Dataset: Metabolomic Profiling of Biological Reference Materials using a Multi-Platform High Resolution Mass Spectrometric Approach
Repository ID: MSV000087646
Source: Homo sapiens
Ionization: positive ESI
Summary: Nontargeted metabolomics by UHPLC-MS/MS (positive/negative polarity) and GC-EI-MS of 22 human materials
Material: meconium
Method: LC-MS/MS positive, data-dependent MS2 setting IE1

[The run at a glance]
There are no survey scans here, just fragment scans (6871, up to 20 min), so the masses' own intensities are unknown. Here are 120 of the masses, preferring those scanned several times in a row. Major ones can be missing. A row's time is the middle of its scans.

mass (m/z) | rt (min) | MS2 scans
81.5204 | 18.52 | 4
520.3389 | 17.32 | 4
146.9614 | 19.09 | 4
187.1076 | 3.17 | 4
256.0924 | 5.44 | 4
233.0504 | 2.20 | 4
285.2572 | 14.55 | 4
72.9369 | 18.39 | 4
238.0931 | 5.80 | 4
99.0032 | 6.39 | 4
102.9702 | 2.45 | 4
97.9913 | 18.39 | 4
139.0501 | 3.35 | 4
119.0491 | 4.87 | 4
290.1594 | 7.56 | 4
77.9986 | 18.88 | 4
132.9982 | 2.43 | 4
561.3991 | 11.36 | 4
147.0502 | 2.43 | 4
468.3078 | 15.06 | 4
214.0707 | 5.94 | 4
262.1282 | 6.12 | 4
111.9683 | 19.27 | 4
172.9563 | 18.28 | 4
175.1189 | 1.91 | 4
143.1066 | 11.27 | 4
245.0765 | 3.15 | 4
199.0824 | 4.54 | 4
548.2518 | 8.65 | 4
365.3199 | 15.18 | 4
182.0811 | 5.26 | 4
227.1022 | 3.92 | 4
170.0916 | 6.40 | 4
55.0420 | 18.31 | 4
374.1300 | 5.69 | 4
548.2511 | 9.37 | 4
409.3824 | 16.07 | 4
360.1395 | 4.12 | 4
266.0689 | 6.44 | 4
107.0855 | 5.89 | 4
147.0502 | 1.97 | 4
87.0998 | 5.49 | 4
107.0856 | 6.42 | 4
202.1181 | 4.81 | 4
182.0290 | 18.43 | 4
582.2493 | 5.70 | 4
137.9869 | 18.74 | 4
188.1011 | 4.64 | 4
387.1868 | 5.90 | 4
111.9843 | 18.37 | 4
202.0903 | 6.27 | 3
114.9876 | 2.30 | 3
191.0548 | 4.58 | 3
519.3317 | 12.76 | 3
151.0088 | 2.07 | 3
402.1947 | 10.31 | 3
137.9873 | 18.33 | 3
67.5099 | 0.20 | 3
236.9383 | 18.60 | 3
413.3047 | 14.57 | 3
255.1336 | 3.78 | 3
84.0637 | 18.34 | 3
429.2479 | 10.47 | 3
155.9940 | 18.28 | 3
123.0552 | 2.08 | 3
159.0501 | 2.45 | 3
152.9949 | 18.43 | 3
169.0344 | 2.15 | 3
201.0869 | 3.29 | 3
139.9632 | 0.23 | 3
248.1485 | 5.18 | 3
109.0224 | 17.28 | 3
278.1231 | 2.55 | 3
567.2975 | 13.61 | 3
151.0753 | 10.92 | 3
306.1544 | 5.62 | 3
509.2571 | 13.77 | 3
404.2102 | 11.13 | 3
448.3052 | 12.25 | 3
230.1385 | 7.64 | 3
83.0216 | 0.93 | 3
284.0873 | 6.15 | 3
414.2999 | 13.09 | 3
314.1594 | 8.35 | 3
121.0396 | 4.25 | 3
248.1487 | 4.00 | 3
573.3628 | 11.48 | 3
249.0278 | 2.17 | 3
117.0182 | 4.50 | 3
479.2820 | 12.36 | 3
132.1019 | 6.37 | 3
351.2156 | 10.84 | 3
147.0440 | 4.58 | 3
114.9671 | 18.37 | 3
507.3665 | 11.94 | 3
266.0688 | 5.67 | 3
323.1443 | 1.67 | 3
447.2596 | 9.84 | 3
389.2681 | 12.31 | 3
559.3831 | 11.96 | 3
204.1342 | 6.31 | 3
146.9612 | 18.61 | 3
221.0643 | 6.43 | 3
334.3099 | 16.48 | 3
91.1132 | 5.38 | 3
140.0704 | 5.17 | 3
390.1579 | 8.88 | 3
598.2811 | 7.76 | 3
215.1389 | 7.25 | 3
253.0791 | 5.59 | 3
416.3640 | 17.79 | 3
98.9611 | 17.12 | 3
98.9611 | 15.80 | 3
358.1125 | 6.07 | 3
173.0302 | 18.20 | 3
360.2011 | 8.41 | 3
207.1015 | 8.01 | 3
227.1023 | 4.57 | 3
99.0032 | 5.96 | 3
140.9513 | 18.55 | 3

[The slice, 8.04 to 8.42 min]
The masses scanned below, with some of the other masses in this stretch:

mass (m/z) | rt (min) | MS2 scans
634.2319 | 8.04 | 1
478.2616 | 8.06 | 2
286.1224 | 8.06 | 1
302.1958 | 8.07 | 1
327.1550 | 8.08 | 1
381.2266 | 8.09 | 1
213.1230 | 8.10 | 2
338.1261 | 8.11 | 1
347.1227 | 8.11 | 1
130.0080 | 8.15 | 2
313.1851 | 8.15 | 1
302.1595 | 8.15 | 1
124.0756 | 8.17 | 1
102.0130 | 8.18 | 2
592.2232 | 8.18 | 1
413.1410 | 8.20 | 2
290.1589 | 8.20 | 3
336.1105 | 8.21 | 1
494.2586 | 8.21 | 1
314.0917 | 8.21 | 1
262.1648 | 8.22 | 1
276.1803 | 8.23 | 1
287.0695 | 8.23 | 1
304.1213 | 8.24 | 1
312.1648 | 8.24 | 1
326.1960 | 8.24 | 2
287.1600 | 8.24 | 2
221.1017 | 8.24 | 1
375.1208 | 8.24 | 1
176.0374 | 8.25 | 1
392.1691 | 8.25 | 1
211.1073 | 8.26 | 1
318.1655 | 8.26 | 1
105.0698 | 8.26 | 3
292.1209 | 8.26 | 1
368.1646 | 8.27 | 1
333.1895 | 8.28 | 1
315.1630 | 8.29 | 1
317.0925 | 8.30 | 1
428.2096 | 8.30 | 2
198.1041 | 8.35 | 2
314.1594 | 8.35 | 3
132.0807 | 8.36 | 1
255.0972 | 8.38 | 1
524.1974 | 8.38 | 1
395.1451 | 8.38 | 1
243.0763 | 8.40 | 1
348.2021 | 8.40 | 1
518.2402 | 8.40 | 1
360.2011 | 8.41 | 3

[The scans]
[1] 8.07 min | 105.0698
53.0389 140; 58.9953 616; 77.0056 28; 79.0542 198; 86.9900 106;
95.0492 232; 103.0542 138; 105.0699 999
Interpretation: Ion formula C8H9+; adduct and structure open.

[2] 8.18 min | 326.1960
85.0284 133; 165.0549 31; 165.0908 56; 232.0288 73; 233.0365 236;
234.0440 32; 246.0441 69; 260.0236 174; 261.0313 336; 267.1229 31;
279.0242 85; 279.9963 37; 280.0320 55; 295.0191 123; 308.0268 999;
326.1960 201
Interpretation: Ion formula C17H28NO5+; adduct and structure open. A better scan would help confirm this.

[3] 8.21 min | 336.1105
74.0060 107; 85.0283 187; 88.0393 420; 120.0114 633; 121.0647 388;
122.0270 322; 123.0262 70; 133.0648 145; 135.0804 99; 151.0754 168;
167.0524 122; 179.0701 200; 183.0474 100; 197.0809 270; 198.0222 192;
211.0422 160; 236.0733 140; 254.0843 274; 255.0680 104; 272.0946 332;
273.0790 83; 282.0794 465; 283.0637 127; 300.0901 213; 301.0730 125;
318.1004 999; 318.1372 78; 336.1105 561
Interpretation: Best ion formula, uncertain: C13H22NO7S+. Estimated probability 0.61.
Peak formulas, by exact mass: 74.0060: C2H4NS+; 85.0283: C4H5O2+; 88.0393: C3H6NO2+; 120.0114: C3H6NO2S+; 121.0647: C8H9O+; 122.0270: C3H8NO2S+; 123.0262: C7H7S+; 133.0648: C9H9O+; 135.0804: C9H11O+; 151.0754: C9H11O2+; 167.0524: C9H11OS+; 179.0701: C10H11O3+; 183.0474: C9H11O2S+; 197.0809: C10H13O4+; 211.0422: C10H11O3S+; 236.0733: C12H14NO2S+; 254.0843: C12H16NO3S+; 255.0680: C12H15O4S+; 272.0946: C12H18NO4S+ (CH2O2 + H2O lost); 273.0790: C12H17O5S+ (CH5NO2 lost); 282.0794: C13H16NO4S+ (3 H2O lost); 283.0637: C13H15O5S+ (2 H2O + NH3 lost); 300.0901: C13H18NO5S+ (2 H2O lost); 301.0730: C13H17O6S+ (H2O + NH3 lost); 318.1004: C13H20NO6S+ (H2O lost); 336.1105: C13H22NO7S+ (precursor)

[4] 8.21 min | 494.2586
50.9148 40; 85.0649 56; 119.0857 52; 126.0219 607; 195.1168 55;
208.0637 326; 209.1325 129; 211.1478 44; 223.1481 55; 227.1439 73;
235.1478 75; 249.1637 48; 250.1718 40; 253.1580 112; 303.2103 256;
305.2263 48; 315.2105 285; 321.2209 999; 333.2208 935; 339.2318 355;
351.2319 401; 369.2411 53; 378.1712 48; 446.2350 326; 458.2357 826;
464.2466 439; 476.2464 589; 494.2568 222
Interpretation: Best ion formula, uncertain: C21H37N5NaO7+. Another ion of the same compound would help confirm this.

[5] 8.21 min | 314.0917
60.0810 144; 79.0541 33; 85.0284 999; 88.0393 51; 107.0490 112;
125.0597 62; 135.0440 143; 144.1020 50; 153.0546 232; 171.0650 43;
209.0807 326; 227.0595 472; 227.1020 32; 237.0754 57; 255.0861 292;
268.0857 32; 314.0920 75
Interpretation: By mass alone: 153.0546 C8H9O3+, 125.0597 C7H9O2+, 107.0490 C7H7O+, 88.0393 C3H6NO2+, 85.0284 C4H5O2+, 60.0810 C3H10N+.

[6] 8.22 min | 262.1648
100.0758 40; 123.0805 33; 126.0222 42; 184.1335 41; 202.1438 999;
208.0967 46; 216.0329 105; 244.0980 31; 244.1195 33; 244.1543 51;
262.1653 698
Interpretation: C12H24NO5+; most likely C12H23NO5 as [M+H]+. No structure assigned. Estimated probability 0.78.
Peak formulas, by exact mass: 184.1335: C10H18NO2+ (C2H6O3 lost); 202.1438: C10H20NO3+ (C2H4O2 lost); 244.1543: C12H22NO4+ (H2O lost); 262.1653: C12H24NO5+ (precursor)

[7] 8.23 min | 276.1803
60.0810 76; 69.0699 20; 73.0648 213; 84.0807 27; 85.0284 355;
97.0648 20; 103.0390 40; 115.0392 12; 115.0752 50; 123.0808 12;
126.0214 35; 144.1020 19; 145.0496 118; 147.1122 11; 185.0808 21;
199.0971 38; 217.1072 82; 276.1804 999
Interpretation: Lipid: CAR 6:0;O (C13H25NO5, [M+H]+).
Peak formulas, by exact mass: 60.0810: C3H10N+; 69.0699: C5H9+; 73.0648: C4H9O+; 84.0807: C5H10N+; 85.0284: C4H5O2+; 97.0648: C6H9O+; 103.0390: C4H7O3+; 115.0752: C6H11O2+; 144.1020: C7H14NO2+; 145.0496: C6H9O4+; 199.0971: C10H15O4+; 217.1072: C10H17O5+ (C3H9N lost); 276.1804: C13H26NO5+ (precursor)

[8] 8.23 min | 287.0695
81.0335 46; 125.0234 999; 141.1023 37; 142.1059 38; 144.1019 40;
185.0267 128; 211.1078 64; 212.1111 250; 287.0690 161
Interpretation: Best ion formula, uncertain: C11H15N2O5S+. Estimated probability 0.68.
Peak formulas, by exact mass: 81.0335: C5H5O+; 125.0234: C6H5O3+; 185.0267: C8H9O3S+; 211.1078: C10H15N2O3+ (CO2S lost); 287.0690: C11H15N2O5S+ (precursor)

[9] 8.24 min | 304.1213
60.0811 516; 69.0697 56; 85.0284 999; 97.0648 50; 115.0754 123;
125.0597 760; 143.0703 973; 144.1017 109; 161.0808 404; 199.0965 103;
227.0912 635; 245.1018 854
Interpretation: Best ion formula, uncertain: C13H22NO5S+. Estimated probability 0.79.
Peak formulas, by exact mass: 60.0811: C3H10N+; 69.0697: C5H9+; 85.0284: C4H5O2+; 97.0648: C6H9O+; 115.0754: C6H11O2+; 125.0597: C7H9O2+; 143.0703: C7H11O3+; 144.1017: C7H14NO2+; 161.0808: C7H13O4+; 199.0965: C10H15O4+; 227.0912: C11H15O5+ (C2H7NS lost)

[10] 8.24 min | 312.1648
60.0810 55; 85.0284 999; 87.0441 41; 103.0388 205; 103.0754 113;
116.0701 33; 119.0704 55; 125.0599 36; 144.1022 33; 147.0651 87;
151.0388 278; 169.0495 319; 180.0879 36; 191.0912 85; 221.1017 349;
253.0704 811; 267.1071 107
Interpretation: Neutral losses: C2H7N to 267.1071, C3H9NO2 to 221.1017. By mass alone: 147.0651 C6H11O4+, 119.0704 C5H11O3+, 103.0754 C5H11O2+, 103.0388 C4H7O3+, 85.0284 C4H5O2+, 60.0810 C3H10N+.

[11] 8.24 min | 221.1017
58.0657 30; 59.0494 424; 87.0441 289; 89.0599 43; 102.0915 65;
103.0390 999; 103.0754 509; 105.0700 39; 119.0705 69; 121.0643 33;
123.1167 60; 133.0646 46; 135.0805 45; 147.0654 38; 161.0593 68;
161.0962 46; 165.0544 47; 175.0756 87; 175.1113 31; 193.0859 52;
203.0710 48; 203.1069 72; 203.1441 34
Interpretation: Ion formula C9H17O6+; adduct and structure open. Estimated probability 1.00.
Peak formulas, by exact mass: 59.0494: C3H7O+; 87.0441: C4H7O2+; 89.0599: C4H9O2+; 103.0390: C4H7O3+; 103.0754: C5H11O2+; 119.0705: C5H11O3+

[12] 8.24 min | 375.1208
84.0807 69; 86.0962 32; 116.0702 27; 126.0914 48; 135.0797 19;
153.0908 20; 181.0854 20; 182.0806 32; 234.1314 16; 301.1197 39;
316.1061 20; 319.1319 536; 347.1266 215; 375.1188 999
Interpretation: Neutral losses: CO to 347.1266. By mass alone: 126.0914 C7H12NO+, 116.0702 C5H10NO2+, 86.0962 C5H12N+, 84.0807 C5H10N+. Formula candidates: C15H23N2O7S+ 0.13.

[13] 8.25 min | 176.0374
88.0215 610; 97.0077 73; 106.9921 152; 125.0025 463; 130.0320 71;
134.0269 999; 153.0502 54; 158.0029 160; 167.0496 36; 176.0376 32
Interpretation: [M+H]+ of C6H9NO3S, probably CC(=O)N1CSCC1C(=O)O. Estimated probability 0.78. Likely class: Carboxylic acids and derivatives.
Peak formulas, by exact mass: 88.0215: C3H6NS+ (C3H4O3 lost); 130.0320: C5H8NOS+ (CH2O2 lost); 134.0269: C4H8NO2S+ (C2H2O lost); 158.0029: C6H6O3S+•; 176.0376: C6H10NO3S+ (precursor)
Chance of each structure for C6H9NO3S [M+H]+: 0.78 CC(=O)N1CSCC1C(=O)O; 0.22 not listed

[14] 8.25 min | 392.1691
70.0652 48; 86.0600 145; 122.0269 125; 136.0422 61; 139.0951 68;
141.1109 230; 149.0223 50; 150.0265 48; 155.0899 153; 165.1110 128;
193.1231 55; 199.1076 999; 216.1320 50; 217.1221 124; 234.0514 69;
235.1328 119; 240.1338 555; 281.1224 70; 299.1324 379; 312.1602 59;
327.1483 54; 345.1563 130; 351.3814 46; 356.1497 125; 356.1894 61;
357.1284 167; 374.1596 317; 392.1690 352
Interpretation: Neutral losses: H2O to 374.1596. By mass alone: 86.0600 C4H8NO+.

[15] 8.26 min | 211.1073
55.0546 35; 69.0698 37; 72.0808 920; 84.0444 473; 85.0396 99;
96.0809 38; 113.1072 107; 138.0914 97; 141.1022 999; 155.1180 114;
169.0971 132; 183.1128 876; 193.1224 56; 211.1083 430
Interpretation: Ion formula C10H15N2O3+; adduct and structure open. Estimated probability 0.95. Likely class: Carboxylic acids and derivatives.
Peak formulas, by exact mass: 72.0808: C4H10N+; 84.0444: C4H6NO+; 85.0396: C3H5N2O+; 113.1072: C6H13N2+ (C4H2O3 lost); 138.0914: C8H12NO+ (C2H3NO2 lost); 141.1022: C7H13N2O+ (C3H2O2 lost); 155.1180: C8H15N2O+ (C2O2 lost); 169.0971: C8H13N2O2+ (C2H2O lost); 183.1128: C9H15N2O2+ (CO lost); 211.1083: C10H15N2O3+ (precursor)

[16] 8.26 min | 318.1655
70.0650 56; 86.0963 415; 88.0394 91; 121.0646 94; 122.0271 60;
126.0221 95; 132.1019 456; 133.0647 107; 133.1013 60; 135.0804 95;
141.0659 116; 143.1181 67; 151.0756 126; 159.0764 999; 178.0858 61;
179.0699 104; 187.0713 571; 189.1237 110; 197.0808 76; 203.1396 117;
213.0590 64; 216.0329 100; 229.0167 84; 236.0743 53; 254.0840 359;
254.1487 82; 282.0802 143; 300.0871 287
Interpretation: C13H24N3O6+; most likely C13H23N3O6 as [M+H]+. No structure assigned. Estimated probability 0.80.
Peak formulas, by exact mass: 70.0650: C4H8N+; 86.0963: C5H12N+; 88.0394: C3H6NO2+; 121.0646: C8H9O+; 132.1019: C6H14NO2+; 133.0647: C9H9O+; 133.1013: C10H13+; 135.0804: C9H11O+; 141.0659: C6H9N2O2+; 143.1181: C7H15N2O+; 151.0756: C9H11O2+; 159.0764: C6H11N2O3+; 178.0858: C10H12NO2+; 179.0699: C10H11O3+; 187.0713: C7H11N2O4+; 189.1237: C8H17N2O3+; 197.0808: C10H13O4+; 203.1396: C9H19N2O3+
Chance of each structure for C13H23N3O6 [M+H]+: 0.14 Asp-Ala-Ile, CCC(C)C(NC(=O)C(C)NC(=O)C(N)CC(=O)O)C(=O)O; 0.09 Gly-Glu-Leu, CC(C)CC(NC(=O)C(CCC(=O)O)NC(=O)CN)C(=O)O; 0.08 Ala-Asp-Ile, CCC(C)C(NC(=O)C(CC(=O)O)NC(=O)C(C)N)C(=O)O; 0.06 Asp-Ala-Leu, CC(C)CC(NC(=O)C(C)NC(=O)C(N)CC(=O)O)C(=O)O; 0.06 Ala-Asp-Leu, CC(C)CC(NC(=O)C(CC(=O)O)NC(=O)C(C)N)C(=O)O; 0.57 not listed

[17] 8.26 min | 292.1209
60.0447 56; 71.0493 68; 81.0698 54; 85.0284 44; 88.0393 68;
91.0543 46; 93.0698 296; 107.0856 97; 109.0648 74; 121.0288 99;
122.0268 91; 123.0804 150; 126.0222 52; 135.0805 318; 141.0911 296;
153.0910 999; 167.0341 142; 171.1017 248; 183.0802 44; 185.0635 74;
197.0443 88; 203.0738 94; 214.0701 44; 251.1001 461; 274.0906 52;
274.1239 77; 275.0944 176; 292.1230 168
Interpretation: Ion formula C12H22NO5S+; adduct and structure open. Estimated probability 0.99. Likely class: Carboxylic acids and derivatives.
Peak formulas, by exact mass: 60.0447: C2H6NO+; 71.0493: C4H7O+; 81.0698: C6H9+; 85.0284: C4H5O2+; 88.0393: C3H6NO2+; 91.0543: C7H7+; 93.0698: C7H9+; 107.0856: C8H11+; 109.0648: C7H9O+; 121.0288: C7H5O2+; 122.0268: C3H8NO2S+; 123.0804: C8H11O+; 126.0222: C2H8NO3S+; 135.0805: C9H11O+; 141.0911: C8H13O2+; 153.0910: C9H13O2+; 171.1017: C9H15O3+; 185.0635: C9H13O2S+; 203.0738: C9H15O3S+ (C3H7NO2 lost); 214.0701: C9H12NO5+; 275.0944: C12H19O5S+ (NH3 lost); 292.1230: C12H22NO5S+ (precursor)

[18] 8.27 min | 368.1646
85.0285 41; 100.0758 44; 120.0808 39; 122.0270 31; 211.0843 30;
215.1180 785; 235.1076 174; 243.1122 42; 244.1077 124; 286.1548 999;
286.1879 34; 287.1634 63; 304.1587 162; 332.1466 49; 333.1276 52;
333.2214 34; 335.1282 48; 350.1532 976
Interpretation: Best ion formula, uncertain: C15H28NO7S+. What was isolated is the M+2 isotope of that ion.

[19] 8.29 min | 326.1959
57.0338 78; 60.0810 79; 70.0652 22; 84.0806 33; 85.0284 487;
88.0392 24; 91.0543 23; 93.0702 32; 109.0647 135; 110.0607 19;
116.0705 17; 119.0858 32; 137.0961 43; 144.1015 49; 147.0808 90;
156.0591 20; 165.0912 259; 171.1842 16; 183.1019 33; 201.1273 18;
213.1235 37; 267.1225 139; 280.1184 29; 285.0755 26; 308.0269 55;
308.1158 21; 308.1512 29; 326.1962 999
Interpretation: CAR 10:3;O, C17H27NO5, [M+H]+; acylcarnitine by its class-specific fragments.
Peak formulas, by exact mass: 57.0338: C3H5O+; 60.0810: C3H10N+; 70.0652: C4H8N+; 84.0806: C5H10N+; 85.0284: C4H5O2+; 88.0392: C3H6NO2+; 91.0543: C7H7+; 93.0702: C7H9+; 109.0647: C7H9O+; 119.0858: C9H11+; 137.0961: C9H13O+; 144.1015: C7H14NO2+; 147.0808: C10H11O+; 165.0912: C10H13O2+; 183.1019: C10H15O3+; 267.1225: C14H19O5+ (C3H9N lost); 326.1962: C17H28NO5+ (precursor)

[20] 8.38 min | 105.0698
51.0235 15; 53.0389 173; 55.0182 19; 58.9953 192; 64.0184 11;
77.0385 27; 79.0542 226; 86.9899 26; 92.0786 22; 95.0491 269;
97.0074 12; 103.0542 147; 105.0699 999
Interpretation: Ion formula C8H9+; adduct and structure open.

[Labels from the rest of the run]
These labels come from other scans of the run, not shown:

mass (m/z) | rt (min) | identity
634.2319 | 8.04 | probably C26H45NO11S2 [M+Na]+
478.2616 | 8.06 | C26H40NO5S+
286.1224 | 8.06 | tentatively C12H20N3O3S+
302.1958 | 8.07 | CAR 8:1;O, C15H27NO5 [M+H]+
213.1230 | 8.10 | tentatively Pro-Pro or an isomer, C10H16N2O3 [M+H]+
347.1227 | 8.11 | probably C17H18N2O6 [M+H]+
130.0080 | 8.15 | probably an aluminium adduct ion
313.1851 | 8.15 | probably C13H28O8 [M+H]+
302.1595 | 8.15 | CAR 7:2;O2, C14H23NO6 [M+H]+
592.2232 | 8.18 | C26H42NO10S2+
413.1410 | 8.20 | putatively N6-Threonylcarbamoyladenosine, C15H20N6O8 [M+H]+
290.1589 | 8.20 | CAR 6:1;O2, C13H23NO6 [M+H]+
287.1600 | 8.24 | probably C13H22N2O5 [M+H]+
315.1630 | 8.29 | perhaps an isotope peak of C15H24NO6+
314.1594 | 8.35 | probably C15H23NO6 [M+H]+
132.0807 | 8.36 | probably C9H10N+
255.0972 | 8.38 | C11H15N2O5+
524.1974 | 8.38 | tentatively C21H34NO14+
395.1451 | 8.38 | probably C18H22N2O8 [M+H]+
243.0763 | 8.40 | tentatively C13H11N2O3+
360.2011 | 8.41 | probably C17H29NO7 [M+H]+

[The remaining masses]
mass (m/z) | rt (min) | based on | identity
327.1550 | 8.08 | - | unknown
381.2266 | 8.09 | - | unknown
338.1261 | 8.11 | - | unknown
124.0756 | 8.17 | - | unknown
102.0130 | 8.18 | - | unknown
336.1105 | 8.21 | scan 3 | tentatively C13H22NO7S+
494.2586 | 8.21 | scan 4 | tentatively C21H37N5NaO7+
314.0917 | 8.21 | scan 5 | unknown
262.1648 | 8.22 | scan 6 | probably C12H23NO5 [M+H]+
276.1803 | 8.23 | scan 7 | CAR 6:0;O, C13H25NO5 [M+H]+
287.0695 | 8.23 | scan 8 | tentatively C11H15N2O5S+
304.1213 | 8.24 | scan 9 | tentatively C13H22NO5S+
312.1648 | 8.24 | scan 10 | unknown
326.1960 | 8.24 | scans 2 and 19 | CAR 10:3;O, C17H27NO5 [M+H]+
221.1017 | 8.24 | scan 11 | C9H17O6+
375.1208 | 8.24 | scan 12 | unknown
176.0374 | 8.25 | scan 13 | likely CC(=O)N1CSCC1C(=O)O, C6H9NO3S [M+H]+
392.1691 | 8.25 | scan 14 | unknown
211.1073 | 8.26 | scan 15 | C10H15N2O3+
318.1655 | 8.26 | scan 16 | probably C13H23N3O6 [M+H]+
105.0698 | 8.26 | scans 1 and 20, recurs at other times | probably C8H9+ (perhaps background, or a peak's tail)
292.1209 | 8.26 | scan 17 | C12H22NO5S+
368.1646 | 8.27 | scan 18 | perhaps an isotope peak of C15H28NO7S+
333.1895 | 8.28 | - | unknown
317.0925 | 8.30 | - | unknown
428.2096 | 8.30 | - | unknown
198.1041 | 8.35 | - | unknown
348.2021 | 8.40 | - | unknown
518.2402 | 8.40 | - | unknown